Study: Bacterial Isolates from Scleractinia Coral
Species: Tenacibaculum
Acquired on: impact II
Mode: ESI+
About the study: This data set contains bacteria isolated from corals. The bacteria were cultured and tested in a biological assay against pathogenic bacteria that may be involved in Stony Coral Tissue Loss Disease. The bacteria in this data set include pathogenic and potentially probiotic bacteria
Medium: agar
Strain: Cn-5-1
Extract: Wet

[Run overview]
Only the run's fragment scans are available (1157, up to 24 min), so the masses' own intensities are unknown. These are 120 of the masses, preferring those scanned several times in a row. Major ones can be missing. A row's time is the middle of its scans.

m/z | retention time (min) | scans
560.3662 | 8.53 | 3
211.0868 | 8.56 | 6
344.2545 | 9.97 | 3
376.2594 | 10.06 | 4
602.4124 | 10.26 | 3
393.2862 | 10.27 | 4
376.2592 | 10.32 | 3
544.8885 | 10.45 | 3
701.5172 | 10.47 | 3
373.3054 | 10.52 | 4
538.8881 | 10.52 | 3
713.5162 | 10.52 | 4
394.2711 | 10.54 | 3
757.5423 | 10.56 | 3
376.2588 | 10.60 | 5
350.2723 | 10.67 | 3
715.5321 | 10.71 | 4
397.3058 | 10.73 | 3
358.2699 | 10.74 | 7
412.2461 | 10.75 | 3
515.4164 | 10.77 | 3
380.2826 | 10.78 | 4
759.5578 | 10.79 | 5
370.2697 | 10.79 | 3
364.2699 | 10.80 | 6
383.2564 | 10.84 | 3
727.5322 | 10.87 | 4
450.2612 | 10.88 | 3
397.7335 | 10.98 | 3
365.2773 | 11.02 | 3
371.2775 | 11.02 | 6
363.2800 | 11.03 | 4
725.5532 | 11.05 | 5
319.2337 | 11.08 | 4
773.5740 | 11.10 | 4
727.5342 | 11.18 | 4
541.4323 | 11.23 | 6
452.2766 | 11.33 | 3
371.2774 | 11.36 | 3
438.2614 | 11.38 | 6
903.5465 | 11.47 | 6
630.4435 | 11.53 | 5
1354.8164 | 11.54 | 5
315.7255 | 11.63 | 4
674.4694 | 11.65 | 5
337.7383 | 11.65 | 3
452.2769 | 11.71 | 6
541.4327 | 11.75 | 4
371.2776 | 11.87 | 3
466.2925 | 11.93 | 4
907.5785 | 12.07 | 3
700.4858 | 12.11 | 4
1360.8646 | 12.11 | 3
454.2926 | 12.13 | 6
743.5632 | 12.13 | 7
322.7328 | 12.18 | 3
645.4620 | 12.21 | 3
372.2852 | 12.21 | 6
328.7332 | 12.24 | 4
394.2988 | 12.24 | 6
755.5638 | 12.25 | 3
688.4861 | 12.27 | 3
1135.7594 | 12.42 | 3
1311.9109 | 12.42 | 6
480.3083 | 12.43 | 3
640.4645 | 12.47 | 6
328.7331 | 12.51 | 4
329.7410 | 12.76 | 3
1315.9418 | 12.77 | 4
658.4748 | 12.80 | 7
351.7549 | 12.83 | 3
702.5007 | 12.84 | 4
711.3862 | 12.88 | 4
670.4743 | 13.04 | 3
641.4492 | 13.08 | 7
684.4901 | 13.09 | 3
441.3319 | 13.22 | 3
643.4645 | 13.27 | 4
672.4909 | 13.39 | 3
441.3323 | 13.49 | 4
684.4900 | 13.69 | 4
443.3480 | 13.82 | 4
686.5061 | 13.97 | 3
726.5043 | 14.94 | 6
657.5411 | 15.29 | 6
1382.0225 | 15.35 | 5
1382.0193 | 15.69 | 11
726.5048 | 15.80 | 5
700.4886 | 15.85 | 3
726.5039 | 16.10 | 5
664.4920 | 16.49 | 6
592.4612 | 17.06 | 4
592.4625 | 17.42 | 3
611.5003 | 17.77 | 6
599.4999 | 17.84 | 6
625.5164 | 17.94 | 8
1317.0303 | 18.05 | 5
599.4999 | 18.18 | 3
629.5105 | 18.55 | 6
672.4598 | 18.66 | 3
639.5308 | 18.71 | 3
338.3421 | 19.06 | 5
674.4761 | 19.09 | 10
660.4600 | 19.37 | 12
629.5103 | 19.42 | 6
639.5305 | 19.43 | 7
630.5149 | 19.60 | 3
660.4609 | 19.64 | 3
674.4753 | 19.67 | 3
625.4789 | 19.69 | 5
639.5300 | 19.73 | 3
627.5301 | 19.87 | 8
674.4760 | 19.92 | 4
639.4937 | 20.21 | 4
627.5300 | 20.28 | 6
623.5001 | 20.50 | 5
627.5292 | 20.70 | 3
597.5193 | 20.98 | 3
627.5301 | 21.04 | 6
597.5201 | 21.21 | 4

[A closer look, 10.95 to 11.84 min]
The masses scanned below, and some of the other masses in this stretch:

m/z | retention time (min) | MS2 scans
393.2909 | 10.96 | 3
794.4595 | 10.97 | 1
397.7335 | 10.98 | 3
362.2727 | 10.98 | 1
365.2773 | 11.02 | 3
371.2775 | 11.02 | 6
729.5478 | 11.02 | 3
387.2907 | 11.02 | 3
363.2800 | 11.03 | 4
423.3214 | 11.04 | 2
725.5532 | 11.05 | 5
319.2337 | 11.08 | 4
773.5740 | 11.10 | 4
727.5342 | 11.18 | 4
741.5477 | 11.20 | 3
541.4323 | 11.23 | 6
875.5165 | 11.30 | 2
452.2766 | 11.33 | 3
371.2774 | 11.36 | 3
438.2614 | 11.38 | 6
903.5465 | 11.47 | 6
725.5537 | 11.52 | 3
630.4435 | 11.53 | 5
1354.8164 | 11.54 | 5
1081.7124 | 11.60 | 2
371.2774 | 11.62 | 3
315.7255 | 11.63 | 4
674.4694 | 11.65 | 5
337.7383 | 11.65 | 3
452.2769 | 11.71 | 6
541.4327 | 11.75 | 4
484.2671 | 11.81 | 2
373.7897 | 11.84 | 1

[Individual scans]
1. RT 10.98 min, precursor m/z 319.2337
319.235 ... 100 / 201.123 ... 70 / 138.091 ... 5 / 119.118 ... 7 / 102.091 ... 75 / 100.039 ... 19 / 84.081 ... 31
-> Likely formula C14H30N4O4 ([M+H]+, ion C14H31N4O4+).
Peak formulas, by exact mass:
84.081 C5H10N+
100.039 C4H6NO2+
102.091 C5H12NO+
119.118 C5H15N2O+
138.091 C8H12NO+
319.235 C14H31N4O4+ (precursor)
Ranked candidates for C14H30N4O4 [M+H]+:
NCCCCCN(O)C(=O)CCC(=O)NCCCCCNO (in silico) 0.17
NCCCCCN(O)C(=O)CCC(=O)N(O)CCCCCN (in silico) 0.04
something else 0.79

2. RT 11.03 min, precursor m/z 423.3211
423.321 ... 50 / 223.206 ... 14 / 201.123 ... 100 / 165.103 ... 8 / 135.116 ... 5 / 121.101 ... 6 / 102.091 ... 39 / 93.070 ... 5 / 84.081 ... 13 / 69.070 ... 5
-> Candidate ion formulas, none certain: C24H43N2O4+, score 0.84. Top candidate: [M+H]+ of C24H42N2O4. If C24H43N2O4+: peaks explained: 223.206 C15H27O+, 135.116 C10H15+, 121.101 C9H13+, 102.091 C5H12NO+, 93.070 C7H9+, 84.081 C5H10N+, 69.070 C5H9+.

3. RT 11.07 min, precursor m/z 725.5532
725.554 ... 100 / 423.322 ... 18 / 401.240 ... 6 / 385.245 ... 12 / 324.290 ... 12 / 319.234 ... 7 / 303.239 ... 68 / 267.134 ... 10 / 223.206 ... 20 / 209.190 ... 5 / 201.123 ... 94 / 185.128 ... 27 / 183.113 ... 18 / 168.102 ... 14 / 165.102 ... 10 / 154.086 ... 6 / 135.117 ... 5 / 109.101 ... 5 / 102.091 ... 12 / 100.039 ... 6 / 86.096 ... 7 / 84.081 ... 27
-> Fragments with one fitting formula: 135.117 C10H15+, 109.101 C8H13+, 100.039 C4H6NO2+, 86.096 C5H12N+, 84.081 C5H10N+.

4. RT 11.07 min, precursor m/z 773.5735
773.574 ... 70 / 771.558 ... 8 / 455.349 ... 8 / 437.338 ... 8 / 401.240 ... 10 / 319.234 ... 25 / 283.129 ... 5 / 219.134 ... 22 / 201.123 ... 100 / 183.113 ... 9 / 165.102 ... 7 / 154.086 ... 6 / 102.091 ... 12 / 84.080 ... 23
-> Likely formula C39H76N6O9 ([M+H]+, ion C39H77N6O9+).
Peak formulas, by exact mass:
84.080 C5H10N+
102.091 C5H12NO+
154.086 C8H12NO2+
183.113 C9H15N2O2+
319.234 C14H31N4O4+
401.240 C18H33N4O6+
437.338 C25H45N2O4+
455.349 C25H47N2O5+
773.574 C39H77N6O9+ (precursor)
Ranked candidates for C39H76N6O9 [M+H]+:
NCCCCCN(O)C(=O)CCC(=O)NCCCCCN(O)C(=O)CCC(=O)NCCCCCN(O)C(=O)CCCCCCCCCCCCCCCO (in silico) 0.16
something else 0.84

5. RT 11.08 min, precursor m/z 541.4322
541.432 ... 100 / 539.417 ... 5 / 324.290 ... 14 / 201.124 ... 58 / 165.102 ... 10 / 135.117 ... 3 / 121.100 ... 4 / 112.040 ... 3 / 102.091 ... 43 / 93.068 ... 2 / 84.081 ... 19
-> Best ion formula, uncertain: C29H57N4O5+.
Peak formulas, by exact mass:
84.081 C5H10N+
102.091 C5H12NO+
112.040 C5H6NO2+
121.100 C9H13+
135.117 C10H15+
324.290 C20H38NO2+
541.432 C29H57N4O5+ (precursor)

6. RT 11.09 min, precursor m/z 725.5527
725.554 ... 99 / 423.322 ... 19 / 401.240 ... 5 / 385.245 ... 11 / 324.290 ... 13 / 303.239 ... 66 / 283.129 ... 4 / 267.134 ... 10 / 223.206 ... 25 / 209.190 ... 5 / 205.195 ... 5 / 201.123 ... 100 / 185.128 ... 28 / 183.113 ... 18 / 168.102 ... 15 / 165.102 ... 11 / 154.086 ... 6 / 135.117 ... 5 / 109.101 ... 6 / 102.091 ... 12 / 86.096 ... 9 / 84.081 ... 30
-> Fragments with one fitting formula: 109.101 C8H13+, 86.096 C5H12N+, 84.081 C5H10N+.

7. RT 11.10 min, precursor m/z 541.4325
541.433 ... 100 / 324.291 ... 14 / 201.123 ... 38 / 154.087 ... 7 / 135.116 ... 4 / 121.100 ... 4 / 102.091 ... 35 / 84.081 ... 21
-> Candidate ion formulas, none certain: C29H57N4O5+, score 0.19. Fragments with one fitting formula: 154.087 C8H12NO2+, 135.116 C10H15+, 84.081 C5H10N+.

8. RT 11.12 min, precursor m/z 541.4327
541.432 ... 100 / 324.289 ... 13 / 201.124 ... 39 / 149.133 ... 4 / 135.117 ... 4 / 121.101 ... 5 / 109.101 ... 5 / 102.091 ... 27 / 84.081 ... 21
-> Best ion formula, uncertain: C29H57N4O5+.
Peak formulas, by exact mass:
84.081 C5H10N+
102.091 C5H12NO+
109.101 C8H13+
121.101 C9H13+
135.117 C10H15+
149.133 C11H17+
324.289 C20H38NO2+
541.432 C29H57N4O5+ (precursor)

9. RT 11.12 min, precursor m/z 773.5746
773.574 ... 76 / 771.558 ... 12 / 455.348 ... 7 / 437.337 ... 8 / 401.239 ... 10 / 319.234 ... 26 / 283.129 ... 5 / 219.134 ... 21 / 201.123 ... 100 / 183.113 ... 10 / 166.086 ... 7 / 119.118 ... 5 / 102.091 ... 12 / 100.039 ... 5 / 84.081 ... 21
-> Likely formula C39H76N6O9 ([M+H]+, ion C39H77N6O9+).
Peak formulas, by exact mass:
84.081 C5H10N+
100.039 C4H6NO2+
102.091 C5H12NO+
119.118 C5H15N2O+
166.086 C9H12NO2+
183.113 C9H15N2O2+
319.234 C14H31N4O4+
401.239 C18H33N4O6+
437.337 C25H45N2O4+
455.348 C25H47N2O5+
773.574 C39H77N6O9+ (precursor)
Ranked candidates for C39H76N6O9 [M+H]+:
NCCCCCN(O)C(=O)CCC(=O)NCCCCCN(O)C(=O)CCC(=O)NCCCCCN(O)C(=O)CCCCCCCCCCCCCCCO (in silico) 0.16
something else 0.84

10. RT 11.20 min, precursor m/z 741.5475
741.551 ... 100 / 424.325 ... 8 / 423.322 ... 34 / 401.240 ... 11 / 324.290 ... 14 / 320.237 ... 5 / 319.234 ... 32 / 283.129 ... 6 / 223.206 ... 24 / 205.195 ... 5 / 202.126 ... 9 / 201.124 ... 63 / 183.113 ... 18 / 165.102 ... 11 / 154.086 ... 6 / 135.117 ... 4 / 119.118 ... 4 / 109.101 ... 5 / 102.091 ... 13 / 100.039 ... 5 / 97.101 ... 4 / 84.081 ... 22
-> Formula C38H72N6O8 ([M+H]+), rings plus double bonds: 6. No structure assigned.
Peak formulas, by exact mass:
84.081 C5H10N+
97.101 C7H13+
100.039 C4H6NO2+
102.091 C5H12NO+
109.101 C8H13+
119.118 C5H15N2O+
135.117 C10H15+
154.086 C8H12NO2+
183.113 C9H15N2O2+
205.195 C15H25+
223.206 C15H27O+
319.234 C14H31N4O4+
324.290 C20H38NO2+
401.240 C18H33N4O6+
423.322 C24H43N2O4+
741.551 C38H73N6O8+ (precursor)

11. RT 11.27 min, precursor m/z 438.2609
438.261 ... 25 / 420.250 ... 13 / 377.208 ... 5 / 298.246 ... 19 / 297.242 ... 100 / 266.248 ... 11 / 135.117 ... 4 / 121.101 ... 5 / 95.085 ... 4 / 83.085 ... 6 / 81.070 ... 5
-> LPE 15:1, C20H40NO7P, [M+H]+; lysophosphatidylethanolamine by its class-specific fragments.
Peak formulas, by exact mass:
81.070 C6H9+
83.085 C6H11+
95.085 C7H11+
121.101 C9H13+
135.117 C10H15+
266.248 C17H32NO+
297.242 C18H33O3+
377.208 C18H34O6P+ (loss of C2H7NO)
420.250 C20H39NO6P+ (loss of H2O)
438.261 C20H41NO7P+ (precursor)

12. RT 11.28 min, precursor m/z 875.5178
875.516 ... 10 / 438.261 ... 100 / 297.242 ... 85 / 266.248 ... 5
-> Elutes with scan 11, and together they fit one molecule, C20H40NO7P, as [M+H]+ there and [2M+H]+ here. The ion is then C40H81N2O14P2+.
Peak formulas, by exact mass:
266.248 C17H32NO+
297.242 C18H33O3+
875.516 C40H81N2O14P2+ (precursor)

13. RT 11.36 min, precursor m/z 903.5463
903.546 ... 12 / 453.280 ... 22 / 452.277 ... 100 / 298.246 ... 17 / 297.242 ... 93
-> Ion formula C42H85N2O14P2+; adduct and structure open.
Peak formulas, by exact mass:
297.242 C18H33O3+
903.546 C42H85N2O14P2+ (precursor)

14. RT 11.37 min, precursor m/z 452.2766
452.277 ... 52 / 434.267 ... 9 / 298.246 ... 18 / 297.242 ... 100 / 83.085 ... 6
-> Ion formula C21H43NO7P+; adduct and structure open.
Peak formulas, by exact mass:
83.085 C6H11+
297.242 C18H33O3+
434.267 C21H41NO6P+ (loss of H2O)
452.277 C21H43NO7P+ (precursor)

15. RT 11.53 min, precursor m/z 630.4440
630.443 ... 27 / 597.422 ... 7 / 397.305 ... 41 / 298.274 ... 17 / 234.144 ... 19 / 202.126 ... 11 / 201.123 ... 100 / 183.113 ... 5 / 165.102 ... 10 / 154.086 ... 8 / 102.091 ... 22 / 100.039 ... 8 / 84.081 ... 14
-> Likely formula C31H59N5O8 ([M+H]+, ion C31H60N5O8+).
Peak formulas, by exact mass:
84.081 C5H10N+
100.039 C4H6NO2+
102.091 C5H12NO+
154.086 C8H12NO2+
183.113 C9H15N2O2+
234.144 C9H20N3O4+
298.274 C18H36NO2+
397.305 C22H41N2O4+
630.443 C31H60N5O8+ (precursor)
Ranked candidates for C31H59N5O8 [M+H]+:
CC(C)CCCCCCCCCC(=O)N(O)CCCCCNC(=O)CCC(=O)N(O)CCCCCNC(=O)CCC(=O)NO (in silico) 0.14
CCCCCCCCCCCCC(=O)N(O)CCCCCNC(=O)CCC(=O)N(O)CCCCCNC(=O)CCC(=O)NO (in silico) 0.07
something else 0.79

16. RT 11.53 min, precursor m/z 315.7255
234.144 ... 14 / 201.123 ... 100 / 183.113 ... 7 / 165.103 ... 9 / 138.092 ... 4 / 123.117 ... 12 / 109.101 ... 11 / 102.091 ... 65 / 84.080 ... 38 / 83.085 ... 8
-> Fragments with one fitting formula: 109.101 C8H13+, 84.080 C5H10N+, 83.085 C6H11+.

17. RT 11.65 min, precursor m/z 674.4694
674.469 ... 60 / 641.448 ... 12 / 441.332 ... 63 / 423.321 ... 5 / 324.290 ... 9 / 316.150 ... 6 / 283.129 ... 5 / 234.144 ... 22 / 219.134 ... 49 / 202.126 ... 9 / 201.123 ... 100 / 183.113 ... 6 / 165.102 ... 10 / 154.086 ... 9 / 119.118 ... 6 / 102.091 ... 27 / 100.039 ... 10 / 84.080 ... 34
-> Likely formula C33H63N5O9 ([M+H]+, ion C33H64N5O9+).
Peak formulas, by exact mass:
84.080 C5H10N+
100.039 C4H6NO2+
102.091 C5H12NO+
119.118 C5H15N2O+
154.086 C8H12NO2+
183.113 C9H15N2O2+
219.134 C9H19N2O4+
234.144 C9H20N3O4+
283.129 C13H19N2O5+
316.150 C13H22N3O6+
324.290 C20H38NO2+
423.321 C24H43N2O4+
441.332 C24H45N2O5+
674.469 C33H64N5O9+ (precursor)

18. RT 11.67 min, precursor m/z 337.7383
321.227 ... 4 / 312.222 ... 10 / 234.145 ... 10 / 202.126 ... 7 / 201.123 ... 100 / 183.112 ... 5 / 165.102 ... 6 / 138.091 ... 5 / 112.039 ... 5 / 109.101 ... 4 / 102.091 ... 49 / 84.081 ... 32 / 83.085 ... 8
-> Fragments with one fitting formula: 84.081 C5H10N+, 83.085 C6H11+.

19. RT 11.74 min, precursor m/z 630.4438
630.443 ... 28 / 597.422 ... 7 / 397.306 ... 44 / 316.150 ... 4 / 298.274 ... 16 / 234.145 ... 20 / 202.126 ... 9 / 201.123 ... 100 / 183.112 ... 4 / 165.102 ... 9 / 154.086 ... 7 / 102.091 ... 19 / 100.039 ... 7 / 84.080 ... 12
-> Likely formula C31H59N5O8 ([M+H]+, ion C31H60N5O8+). Class: Fatty Acyls.
Peak formulas, by exact mass:
84.080 C5H10N+
100.039 C4H6NO2+
102.091 C5H12NO+
154.086 C8H12NO2+
183.112 C9H15N2O2+
234.145 C9H20N3O4+
298.274 C18H36NO2+
316.150 C13H22N3O6+
397.306 C22H41N2O4+
630.443 C31H60N5O8+ (precursor)
Ranked candidates for C31H59N5O8 [M+H]+:
CC(C)CCCCCCCCCC(=O)N(O)CCCCCNC(=O)CCC(=O)N(O)CCCCCNC(=O)CCC(=O)NO (in silico) 0.14
CCCCCCCCCCCCC(=O)N(O)CCCCCNC(=O)CCC(=O)N(O)CCCCCNC(=O)CCC(=O)NO (in silico) 0.07
something else 0.79

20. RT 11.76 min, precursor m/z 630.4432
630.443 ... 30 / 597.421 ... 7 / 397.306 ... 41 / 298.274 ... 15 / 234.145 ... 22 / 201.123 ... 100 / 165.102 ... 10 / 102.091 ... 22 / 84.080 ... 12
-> Likely formula C31H59N5O8 ([M+H]+, ion C31H60N5O8+). Class: Fatty Acyls.
Peak formulas, by exact mass:
84.080 C5H10N+
102.091 C5H12NO+
234.145 C9H20N3O4+
298.274 C18H36NO2+
397.306 C22H41N2O4+
630.443 C31H60N5O8+ (precursor)
Ranked candidates for C31H59N5O8 [M+H]+:
CC(C)CCCCCCCCCC(=O)N(O)CCCCCNC(=O)CCC(=O)N(O)CCCCCNC(=O)CCC(=O)NO (in silico) 0.14
CCCCCCCCCCCCC(=O)N(O)CCCCCNC(=O)CCC(=O)N(O)CCCCCNC(=O)CCC(=O)NO (in silico) 0.07
something else 0.79

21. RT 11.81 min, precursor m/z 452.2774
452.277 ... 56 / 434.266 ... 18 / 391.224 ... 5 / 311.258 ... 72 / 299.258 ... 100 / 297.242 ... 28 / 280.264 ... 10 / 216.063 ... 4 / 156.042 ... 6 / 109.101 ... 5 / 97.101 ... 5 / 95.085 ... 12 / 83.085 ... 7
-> Level 3: LPE 16:1 | C21H42NO7P | [M+H]+.
Peak formulas, by exact mass:
83.085 C6H11+
95.085 C7H11+
97.101 C7H13+
109.101 C8H13+
156.042 C3H11NO4P+
216.063 C5H15NO6P+
280.264 C18H34NO+
297.242 C18H33O3+
299.258 C18H35O3+
311.258 C19H35O3+
391.224 C19H36O6P+ (loss of C2H7NO)
434.266 C21H41NO6P+ (loss of H2O)
452.277 C21H43NO7P+ (precursor)

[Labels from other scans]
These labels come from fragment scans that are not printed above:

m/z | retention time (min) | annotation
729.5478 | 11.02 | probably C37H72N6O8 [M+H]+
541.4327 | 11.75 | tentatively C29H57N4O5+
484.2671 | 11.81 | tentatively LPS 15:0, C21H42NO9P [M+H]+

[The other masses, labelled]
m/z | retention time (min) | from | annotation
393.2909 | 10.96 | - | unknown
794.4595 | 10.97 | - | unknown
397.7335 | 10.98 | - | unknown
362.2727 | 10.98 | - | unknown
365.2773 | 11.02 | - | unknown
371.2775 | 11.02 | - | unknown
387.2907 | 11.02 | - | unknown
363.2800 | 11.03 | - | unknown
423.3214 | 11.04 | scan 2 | unknown
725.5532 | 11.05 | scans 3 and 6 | unknown
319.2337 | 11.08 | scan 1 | probably C14H30N4O4 [M+H]+
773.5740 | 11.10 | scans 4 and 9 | probably C39H76N6O9 [M+H]+
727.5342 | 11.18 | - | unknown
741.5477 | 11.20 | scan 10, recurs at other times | probably C38H72N6O8 [M+H]+ (perhaps background, or a peak's tail)
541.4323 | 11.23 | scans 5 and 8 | tentatively C29H57N4O5+
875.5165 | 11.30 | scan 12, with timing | probably [2M+H]+ of the molecule that gives 438.2614 (LPE 15:1)
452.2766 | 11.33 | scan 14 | C21H43NO7P+
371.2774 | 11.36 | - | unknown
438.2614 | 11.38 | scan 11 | LPE 15:1, C20H40NO7P [M+H]+
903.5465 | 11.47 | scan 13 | C42H85N2O14P2+
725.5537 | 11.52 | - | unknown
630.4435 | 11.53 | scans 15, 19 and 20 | probably C31H59N5O8 [M+H]+
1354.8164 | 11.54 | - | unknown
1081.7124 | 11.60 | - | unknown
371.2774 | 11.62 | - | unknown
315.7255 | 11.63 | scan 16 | unknown
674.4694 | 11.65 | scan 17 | probably C33H63N5O9 [M+H]+
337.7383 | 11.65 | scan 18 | unknown
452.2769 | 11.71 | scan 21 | LPE 16:1, C21H42NO7P [M+H]+
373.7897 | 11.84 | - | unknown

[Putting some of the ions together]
- At 11.38 min, 2 masses probably come from one molecule, LPE 15:1 (C20H40NO7P): 438.2614 [M+H]+ and 875.5165 [2M+H]+.